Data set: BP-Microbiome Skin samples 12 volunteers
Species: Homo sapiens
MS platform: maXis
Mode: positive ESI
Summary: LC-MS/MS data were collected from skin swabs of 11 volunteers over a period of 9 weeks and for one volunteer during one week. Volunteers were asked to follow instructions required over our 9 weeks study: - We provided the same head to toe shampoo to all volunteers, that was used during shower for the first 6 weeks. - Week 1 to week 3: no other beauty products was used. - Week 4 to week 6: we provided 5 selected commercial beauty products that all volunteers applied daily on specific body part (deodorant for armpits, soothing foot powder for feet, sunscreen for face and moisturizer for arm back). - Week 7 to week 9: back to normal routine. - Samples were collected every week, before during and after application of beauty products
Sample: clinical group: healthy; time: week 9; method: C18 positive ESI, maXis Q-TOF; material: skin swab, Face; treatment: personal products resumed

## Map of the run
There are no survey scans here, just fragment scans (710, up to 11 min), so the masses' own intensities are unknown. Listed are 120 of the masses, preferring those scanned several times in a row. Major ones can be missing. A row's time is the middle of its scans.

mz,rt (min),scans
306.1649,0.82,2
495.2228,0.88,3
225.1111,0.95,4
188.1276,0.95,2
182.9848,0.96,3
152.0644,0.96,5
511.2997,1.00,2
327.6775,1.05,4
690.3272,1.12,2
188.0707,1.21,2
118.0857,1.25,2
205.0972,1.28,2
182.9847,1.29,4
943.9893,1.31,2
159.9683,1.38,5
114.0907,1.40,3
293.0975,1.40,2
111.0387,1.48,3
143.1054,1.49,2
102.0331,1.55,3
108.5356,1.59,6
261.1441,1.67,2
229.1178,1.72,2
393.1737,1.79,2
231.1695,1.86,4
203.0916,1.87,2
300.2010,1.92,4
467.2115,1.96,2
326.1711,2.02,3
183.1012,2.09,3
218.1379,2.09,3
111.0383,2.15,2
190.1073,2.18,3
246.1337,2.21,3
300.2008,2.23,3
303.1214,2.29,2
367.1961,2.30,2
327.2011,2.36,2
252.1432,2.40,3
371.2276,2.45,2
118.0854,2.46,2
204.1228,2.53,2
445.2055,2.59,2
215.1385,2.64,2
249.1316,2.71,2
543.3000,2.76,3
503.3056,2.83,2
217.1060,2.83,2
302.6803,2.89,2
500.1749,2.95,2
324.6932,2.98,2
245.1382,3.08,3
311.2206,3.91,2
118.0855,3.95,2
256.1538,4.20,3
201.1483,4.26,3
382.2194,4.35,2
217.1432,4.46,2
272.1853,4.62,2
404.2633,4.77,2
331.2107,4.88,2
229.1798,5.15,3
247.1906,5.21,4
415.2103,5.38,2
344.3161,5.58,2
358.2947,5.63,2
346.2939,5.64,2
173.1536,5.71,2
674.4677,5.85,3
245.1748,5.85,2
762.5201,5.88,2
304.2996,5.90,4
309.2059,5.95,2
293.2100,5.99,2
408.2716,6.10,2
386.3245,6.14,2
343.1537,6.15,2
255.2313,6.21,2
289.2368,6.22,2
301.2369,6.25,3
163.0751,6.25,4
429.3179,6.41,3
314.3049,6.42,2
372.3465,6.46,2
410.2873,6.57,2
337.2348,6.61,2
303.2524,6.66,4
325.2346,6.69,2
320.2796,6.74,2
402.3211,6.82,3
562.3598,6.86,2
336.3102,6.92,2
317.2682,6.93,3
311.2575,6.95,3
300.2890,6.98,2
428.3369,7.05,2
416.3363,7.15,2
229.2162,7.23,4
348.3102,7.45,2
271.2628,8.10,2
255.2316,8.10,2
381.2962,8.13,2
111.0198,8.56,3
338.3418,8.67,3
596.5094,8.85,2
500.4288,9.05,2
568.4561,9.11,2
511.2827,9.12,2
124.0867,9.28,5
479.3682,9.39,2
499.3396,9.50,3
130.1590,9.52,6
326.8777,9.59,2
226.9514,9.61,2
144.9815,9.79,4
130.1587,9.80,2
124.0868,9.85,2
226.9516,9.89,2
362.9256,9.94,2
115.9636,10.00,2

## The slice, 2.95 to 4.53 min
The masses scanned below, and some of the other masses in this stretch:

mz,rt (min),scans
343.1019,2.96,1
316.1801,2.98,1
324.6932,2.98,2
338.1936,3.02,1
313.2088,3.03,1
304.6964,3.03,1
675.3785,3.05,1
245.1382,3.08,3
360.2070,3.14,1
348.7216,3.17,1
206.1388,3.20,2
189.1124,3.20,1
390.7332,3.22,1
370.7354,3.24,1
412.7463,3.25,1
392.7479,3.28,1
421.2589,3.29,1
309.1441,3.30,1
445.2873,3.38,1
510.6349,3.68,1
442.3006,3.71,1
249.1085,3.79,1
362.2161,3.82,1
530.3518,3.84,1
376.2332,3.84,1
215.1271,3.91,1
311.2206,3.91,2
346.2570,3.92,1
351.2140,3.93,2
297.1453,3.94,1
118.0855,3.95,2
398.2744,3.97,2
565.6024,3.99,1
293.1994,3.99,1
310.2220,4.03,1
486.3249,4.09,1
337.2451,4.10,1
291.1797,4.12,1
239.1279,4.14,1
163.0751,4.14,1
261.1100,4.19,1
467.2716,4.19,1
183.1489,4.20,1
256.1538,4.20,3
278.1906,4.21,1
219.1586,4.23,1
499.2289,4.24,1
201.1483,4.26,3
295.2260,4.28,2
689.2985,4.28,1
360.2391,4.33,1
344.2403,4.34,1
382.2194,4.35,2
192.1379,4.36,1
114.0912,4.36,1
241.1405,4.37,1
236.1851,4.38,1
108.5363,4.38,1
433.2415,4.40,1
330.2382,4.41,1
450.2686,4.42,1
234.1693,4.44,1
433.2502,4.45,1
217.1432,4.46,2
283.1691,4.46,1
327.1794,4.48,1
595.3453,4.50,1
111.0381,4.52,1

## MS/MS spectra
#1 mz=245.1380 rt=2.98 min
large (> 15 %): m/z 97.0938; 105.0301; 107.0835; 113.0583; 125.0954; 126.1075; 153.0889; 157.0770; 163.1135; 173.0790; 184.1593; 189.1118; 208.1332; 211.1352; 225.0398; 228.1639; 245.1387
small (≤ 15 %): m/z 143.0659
Tentative composition C12H21O5+. This scan alone may not settle the call. Much of the strong signal is not assigned to this ion.

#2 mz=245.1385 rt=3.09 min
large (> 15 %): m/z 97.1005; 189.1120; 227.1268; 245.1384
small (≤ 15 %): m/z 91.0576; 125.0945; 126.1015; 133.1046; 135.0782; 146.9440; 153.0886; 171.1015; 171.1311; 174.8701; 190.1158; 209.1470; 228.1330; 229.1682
Ion formula C12H21O5+; adduct and structure open. This scan alone may not settle the call. Confidence 0.90.
Peak assignments:
- m/z 245.1384 precursor
- m/z 227.1268 C12H19O4+ loss of H2O
- m/z 189.1120 C9H17O4+ loss of C3H4O
- m/z 171.1015 C9H15O3+ loss of C3H6O2
- m/z 125.0945 C8H13O+
- m/z 97.1005 C7H13+

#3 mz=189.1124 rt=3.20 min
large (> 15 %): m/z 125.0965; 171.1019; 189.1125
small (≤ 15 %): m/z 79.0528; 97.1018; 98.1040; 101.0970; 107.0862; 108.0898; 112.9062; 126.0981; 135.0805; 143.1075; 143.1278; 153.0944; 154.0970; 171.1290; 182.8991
Formula C9H16O4, ion [M+H]+. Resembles Azelaic acid (O=C(O)CCCCCCCC(=O)O) but not peak for peak; possibly an isomer. In shorthand, FA 9:1;O2.
Peak assignments:
- m/z 189.1125 precursor
- m/z 171.1019 C9H15O3+ loss of H2O
- m/z 143.1075 C8H15O2+ loss of CH2O2
- m/z 135.0805 C9H11O+ loss of 3 H2O
- m/z 125.0965 C8H13O+ loss of CH2O2 + H2O
- m/z 107.0862 C8H11+
- m/z 101.0970 C6H13O+ loss of C3H4O3
- m/z 97.1018 C7H13+ loss of C2H4O4

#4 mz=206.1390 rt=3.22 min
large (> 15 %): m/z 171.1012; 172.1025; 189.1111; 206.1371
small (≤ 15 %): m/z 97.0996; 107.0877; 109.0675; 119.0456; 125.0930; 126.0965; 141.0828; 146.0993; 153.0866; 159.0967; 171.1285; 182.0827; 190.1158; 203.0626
Comes out with scan 3, and the two masses fit one molecule, C9H16O4, as [M+H]+ there and [M+NH4]+ here. So this ion is probably C9H20NO4+.
Structure candidates for C9H16O4 [M+NH4]+, most likely first:
- 27% Azelaic acid, O=C(O)CCCCCCCC(=O)O
- 73% something else
Peak assignments:
- m/z 206.1371 precursor
- m/z 189.1111 C9H17O4+ loss of NH3
- m/z 171.1012 C9H15O3+ loss of H2O + NH3
- m/z 97.0996 C7H13+

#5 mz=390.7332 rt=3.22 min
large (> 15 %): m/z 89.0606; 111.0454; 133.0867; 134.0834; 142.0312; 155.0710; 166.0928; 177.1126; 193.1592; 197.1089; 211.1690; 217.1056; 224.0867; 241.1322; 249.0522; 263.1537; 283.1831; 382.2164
Small ions: 111.0454 C6H7O2+, 89.0606 C4H9O2+. Often a marker: 89.0606 (polyethylene glycol unit); isomers are possible. Formula: undetermined. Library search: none.

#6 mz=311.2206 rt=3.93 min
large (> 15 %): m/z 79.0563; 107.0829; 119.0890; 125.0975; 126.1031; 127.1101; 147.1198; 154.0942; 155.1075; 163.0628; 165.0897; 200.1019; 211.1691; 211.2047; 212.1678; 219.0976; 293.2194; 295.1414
Tentative composition C18H31O4+. This scan alone may not settle the call. Much of the strong signal is not assigned to this ion.

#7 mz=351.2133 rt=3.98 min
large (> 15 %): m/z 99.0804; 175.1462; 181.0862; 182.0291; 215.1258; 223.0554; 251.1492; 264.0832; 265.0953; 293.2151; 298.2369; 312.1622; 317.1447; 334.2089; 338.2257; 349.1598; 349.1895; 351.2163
Tentative composition C20H31O5+. This scan alone may not settle the call. Much of the strong signal is not assigned to this ion.

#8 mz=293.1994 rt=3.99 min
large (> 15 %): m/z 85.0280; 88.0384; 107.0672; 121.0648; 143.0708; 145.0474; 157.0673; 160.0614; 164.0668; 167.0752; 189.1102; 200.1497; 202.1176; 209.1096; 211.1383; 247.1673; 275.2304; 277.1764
Small ions: 88.0384 C3H6NO2+. Formula: undetermined. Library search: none.

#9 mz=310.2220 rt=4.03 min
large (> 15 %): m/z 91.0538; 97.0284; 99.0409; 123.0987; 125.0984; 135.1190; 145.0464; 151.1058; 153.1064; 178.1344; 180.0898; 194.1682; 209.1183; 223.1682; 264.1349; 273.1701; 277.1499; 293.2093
Tentative composition C14H32NO6+. This scan alone may not settle the call. Much of the strong signal is not assigned to this ion.

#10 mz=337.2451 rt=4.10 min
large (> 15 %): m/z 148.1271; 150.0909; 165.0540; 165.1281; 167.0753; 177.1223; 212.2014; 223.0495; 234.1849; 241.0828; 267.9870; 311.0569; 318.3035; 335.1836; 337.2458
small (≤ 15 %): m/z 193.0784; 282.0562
Tentative composition C17H34N2NaO3+. This scan alone may not settle the call.

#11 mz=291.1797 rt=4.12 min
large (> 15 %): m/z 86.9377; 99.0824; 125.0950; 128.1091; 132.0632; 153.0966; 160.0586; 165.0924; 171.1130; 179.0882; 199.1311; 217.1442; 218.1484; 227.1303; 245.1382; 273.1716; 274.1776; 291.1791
Tentative composition C14H27O6+. This scan alone may not settle the call. Much of the strong signal is not assigned to this ion.

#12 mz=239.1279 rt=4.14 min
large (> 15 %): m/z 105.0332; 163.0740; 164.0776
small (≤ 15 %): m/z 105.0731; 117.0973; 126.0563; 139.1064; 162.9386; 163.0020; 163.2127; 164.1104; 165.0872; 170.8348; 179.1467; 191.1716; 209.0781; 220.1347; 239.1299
C13H19O4+; most likely C13H18O4 as [M+H]+. No structure assigned. This scan alone may not settle the call. Confidence 0.93.
Peak assignments:
- m/z 239.1299 precursor
- m/z 163.0740 C10H11O2+ loss of C3H8O2
- m/z 105.0332 C7H5O+

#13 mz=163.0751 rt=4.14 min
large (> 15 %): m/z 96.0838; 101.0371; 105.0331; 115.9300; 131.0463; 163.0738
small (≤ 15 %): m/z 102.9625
C10H11O2+; most likely C10H10O2 as [M+H]+. No structure assigned. Confidence 0.72.
Structure candidates for C10H10O2 [M+H]+, most likely first:
- 26% 1-(7-methoxycyclohepta-1,3,4,6-tetraen-1-yl)ethanone, COC1=CC=C=CC=C1C(C)=O
- 10% Benzoylacetone, CC(=O)CC(=O)c1ccccc1
- 8% [6-(2-methoxyethenyl)cyclohexa-2,4-dien-1-ylidene]methanone, COC=CC1C=CC=CC1=C=O
- 7% Allyl benzoate, C=CCOC(=O)c1ccccc1
- 5% 1-methoxy-2-(2-methoxyethynyl)benzene, COC#Cc1ccccc1OC
- 44% something else
Peak assignments:
- m/z 163.0738 precursor
- m/z 105.0331 C7H5O+ loss of C3H6O
- m/z 101.0371 C8H5+ loss of C2H6O2

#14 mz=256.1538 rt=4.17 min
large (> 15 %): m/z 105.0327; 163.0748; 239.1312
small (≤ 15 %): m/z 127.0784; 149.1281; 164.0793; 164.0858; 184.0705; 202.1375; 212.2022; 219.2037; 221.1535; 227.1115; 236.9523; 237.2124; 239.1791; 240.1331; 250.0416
Comes out with scan 12, and together they fit one molecule, C13H18O4, as [M+H]+ there and [M+NH4]+ here. So this ion is probably C13H22NO4+.
Peak assignments:
- m/z 163.0748 C10H11O2+
- m/z 105.0327 C7H5O+

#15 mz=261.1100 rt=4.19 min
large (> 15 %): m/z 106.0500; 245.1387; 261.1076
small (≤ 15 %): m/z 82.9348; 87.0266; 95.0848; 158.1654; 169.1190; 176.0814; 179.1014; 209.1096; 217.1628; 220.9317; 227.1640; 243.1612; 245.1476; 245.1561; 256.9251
Appears at about the same time as scan 12, and the two masses fit one molecule, C13H18O4, as [M+H]+ there and [M+Na]+ here. That would make the ion C13H18NaO4+.

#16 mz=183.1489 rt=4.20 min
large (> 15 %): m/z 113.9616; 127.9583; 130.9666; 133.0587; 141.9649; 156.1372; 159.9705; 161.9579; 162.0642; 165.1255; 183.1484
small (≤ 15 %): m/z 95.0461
Ion formula C10H19N2O+; adduct and structure open. This scan alone may not settle the call. Much of the strong signal is not assigned to this ion.

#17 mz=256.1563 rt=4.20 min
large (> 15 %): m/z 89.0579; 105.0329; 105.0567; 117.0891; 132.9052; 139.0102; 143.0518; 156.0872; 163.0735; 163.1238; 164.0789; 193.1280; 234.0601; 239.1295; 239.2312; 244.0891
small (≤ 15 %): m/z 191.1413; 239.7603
Elutes with scan 12, and together they fit one molecule, C13H18O4, as [M+H]+ there and [M+NH4]+ here. The ion is then C13H22NO4+.

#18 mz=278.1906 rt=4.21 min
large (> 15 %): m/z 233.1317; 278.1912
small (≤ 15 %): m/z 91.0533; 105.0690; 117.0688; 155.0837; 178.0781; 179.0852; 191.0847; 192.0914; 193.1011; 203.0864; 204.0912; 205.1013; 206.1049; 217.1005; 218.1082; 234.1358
Ion formula C20H24N+; adduct and structure open. Confidence 1.00.
Peak assignments:
- m/z 278.1912 precursor
- m/z 233.1317 C18H17+ loss of C2H7N
- m/z 205.1013 C16H13+ loss of C4H11N
- m/z 193.1011 C15H13+ loss of C5H11N
- m/z 191.0847 C15H11+ loss of C5H13N
- m/z 179.0852 C14H11+ loss of C6H13N
- m/z 117.0688 C9H9+
- m/z 105.0690 C8H9+
- m/z 91.0533 C7H7+

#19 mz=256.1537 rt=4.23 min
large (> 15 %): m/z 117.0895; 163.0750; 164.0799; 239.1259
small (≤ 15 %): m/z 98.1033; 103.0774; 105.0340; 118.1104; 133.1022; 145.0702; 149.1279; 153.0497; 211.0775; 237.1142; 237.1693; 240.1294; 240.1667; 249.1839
Comes out with scan 12, and the two masses fit one molecule, C13H18O4, as [M+H]+ there and [M+NH4]+ here. So this ion is probably C13H22NO4+.
Peak assignments:
- m/z 239.1259 C13H19O4+ loss of NH3
- m/z 163.0750 C10H11O2+
- m/z 133.1022 C10H13+
- m/z 117.0895 C6H13O2+
- m/z 105.0340 C7H5O+

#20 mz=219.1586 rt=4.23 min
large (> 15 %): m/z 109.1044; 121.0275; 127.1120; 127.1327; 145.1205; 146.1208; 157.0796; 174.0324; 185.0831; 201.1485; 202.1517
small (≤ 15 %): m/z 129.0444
A weak lead: MG 8:0, C11H22O4, [M+H]+.

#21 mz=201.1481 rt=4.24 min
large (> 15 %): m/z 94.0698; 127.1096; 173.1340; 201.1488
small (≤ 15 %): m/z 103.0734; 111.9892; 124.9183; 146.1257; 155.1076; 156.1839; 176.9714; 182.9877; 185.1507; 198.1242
Ion formula C11H21O3+; adduct and structure open. This scan alone may not settle the call.

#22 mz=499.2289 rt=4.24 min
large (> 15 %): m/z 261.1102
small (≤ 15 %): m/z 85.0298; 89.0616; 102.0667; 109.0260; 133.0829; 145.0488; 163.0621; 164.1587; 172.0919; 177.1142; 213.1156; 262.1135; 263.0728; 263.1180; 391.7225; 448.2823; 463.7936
C26H36NaO8+; most likely C13H18O4 as [2M+Na]+. No structure assigned. Another ion of the same compound would help confirm this. Confidence 0.76.
Peak assignments:
- m/z 263.0728 C8H16NaO8+
- m/z 145.0488 C6H9O4+
- m/z 109.0260 C4H6NaO2+
- m/z 85.0298 C4H5O2+

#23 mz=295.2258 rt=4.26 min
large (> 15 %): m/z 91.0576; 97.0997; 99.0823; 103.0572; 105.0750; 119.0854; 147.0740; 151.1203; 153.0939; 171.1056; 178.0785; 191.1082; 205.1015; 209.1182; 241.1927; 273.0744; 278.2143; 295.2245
Tentative composition C18H31O3+. This scan alone may not settle the call. Much of the strong signal is not assigned to this ion.

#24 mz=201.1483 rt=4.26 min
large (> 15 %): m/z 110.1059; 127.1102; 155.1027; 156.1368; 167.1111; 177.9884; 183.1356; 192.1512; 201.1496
Ion formula C11H21O3+; adduct and structure open. This scan alone may not settle the call.

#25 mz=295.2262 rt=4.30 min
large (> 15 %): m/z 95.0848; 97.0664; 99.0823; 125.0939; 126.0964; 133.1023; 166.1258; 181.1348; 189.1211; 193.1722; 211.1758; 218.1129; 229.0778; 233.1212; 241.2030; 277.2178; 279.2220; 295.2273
Tentative composition C18H31O3+. Much of the strong signal is not assigned to this ion.

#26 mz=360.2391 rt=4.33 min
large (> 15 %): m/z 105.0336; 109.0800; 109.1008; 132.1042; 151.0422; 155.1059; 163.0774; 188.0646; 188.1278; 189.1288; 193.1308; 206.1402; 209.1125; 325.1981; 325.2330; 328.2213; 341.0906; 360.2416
Candidate ion formulas, none certain: C18H34NO6+ 0.32. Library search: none.

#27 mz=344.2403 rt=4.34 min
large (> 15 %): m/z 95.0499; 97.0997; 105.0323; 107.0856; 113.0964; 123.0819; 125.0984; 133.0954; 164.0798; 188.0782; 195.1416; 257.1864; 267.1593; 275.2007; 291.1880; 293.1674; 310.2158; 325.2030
Tentative composition C18H34NO5+. This scan alone may not settle the call. Much of the strong signal is not assigned to this ion.

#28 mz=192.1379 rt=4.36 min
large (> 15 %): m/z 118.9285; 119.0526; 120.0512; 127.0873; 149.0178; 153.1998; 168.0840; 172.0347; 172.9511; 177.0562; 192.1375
Ion formula C12H18NO+; adduct and structure open. This scan alone may not settle the call. Much of the strong signal is not assigned to this ion.

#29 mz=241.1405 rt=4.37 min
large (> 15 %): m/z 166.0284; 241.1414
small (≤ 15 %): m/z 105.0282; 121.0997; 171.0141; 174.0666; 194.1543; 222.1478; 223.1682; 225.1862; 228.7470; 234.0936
Ion formula C11H22NaO4+; adduct and structure open. Another ion of the same compound would help confirm this.

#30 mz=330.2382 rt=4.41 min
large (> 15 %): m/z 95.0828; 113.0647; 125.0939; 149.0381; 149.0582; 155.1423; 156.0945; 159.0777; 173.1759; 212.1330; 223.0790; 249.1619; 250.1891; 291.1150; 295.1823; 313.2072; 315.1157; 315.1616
Small ions: 173.1759 C8H21N4+. Formula: undetermined. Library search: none.

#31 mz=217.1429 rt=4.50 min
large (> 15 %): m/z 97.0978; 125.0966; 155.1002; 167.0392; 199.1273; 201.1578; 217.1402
C11H21O4+; most likely C11H20O4 as [M+H]+. No structure assigned.

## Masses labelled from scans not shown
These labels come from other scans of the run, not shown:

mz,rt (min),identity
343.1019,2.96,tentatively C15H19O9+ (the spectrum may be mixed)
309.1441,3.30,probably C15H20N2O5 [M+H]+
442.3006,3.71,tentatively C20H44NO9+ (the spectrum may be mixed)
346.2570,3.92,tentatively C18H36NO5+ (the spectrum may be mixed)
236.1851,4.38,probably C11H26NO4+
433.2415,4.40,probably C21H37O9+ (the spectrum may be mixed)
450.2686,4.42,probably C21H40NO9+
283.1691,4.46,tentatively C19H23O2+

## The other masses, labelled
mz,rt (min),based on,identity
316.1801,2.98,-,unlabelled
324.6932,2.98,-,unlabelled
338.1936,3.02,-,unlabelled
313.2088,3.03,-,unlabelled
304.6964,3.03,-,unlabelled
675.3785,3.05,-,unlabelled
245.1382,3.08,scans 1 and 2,tentatively C12H21O5+ (the spectrum may be mixed)
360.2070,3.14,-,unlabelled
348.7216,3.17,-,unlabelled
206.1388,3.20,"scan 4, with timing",probably [M+NH4]+ of the molecule that gives 189.1124 (tentatively Azelaic acid or an isomer)
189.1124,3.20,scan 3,"tentatively Azelaic acid or an isomer, C9H16O4 [M+H]+"
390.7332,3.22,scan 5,unlabelled
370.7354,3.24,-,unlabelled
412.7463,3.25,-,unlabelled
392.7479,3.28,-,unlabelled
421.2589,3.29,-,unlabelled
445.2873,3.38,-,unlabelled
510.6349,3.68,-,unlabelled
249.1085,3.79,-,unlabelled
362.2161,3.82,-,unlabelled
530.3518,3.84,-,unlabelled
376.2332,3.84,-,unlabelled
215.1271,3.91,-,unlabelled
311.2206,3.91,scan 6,tentatively C18H31O4+ (the spectrum may be mixed)
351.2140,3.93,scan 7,tentatively C20H31O5+ (the spectrum may be mixed)
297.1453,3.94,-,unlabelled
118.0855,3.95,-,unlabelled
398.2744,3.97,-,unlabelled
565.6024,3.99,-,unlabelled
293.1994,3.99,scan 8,unlabelled
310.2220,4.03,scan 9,tentatively C14H32NO6+ (the spectrum may be mixed)
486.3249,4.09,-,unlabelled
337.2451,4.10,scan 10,tentatively C17H34N2NaO3+
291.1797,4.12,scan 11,tentatively C14H27O6+ (the spectrum may be mixed)
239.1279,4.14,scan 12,probably C13H18O4 [M+H]+
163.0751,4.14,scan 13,probably C10H10O2 [M+H]+
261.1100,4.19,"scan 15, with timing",probably [M+Na]+ of the molecule that gives 239.1279 (C13H18O4)
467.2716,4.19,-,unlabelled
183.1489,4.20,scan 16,probably C10H19N2O+ (the spectrum may be mixed)
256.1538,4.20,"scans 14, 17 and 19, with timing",probably [M+NH4]+ of the molecule that gives 239.1279 (C13H18O4)
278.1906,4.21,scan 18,C20H24N+
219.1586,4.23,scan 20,"tentatively MG 8:0, C11H22O4 [M+H]+"
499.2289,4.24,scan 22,probably C13H18O4 [2M+Na]+
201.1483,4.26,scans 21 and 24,probably C11H21O3+
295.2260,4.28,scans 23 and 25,tentatively C18H31O3+ (the spectrum may be mixed)
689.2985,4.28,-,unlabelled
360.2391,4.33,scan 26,unlabelled
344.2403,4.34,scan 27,tentatively C18H34NO5+ (the spectrum may be mixed)
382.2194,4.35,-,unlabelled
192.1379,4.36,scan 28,probably C12H18NO+ (the spectrum may be mixed)
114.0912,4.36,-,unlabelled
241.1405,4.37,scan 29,probably C11H22NaO4+
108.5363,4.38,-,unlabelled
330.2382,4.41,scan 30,unlabelled
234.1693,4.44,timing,probably [M+NH4]+ of the molecule that gives 217.1432 (C11H20O4)
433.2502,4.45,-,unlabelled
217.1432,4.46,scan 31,probably C11H20O4 [M+H]+
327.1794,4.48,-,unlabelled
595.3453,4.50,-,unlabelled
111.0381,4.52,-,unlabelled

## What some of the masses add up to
- At 3.20 min, 2 masses probably come from one molecule, tentatively Azelaic acid or an isomer (C9H16O4): 189.1124 [M+H]+ and 206.1388 [M+NH4]+.
- At 4.14 min, 3 masses probably come from one molecule, C13H18O4: 239.1279 [M+H]+, 261.1100 [M+Na]+ and 256.1538 [M+NH4]+.
- At 4.46 min, 2 masses probably come from one molecule, C11H20O4: 217.1432 [M+H]+ and 234.1693 [M+NH4]+.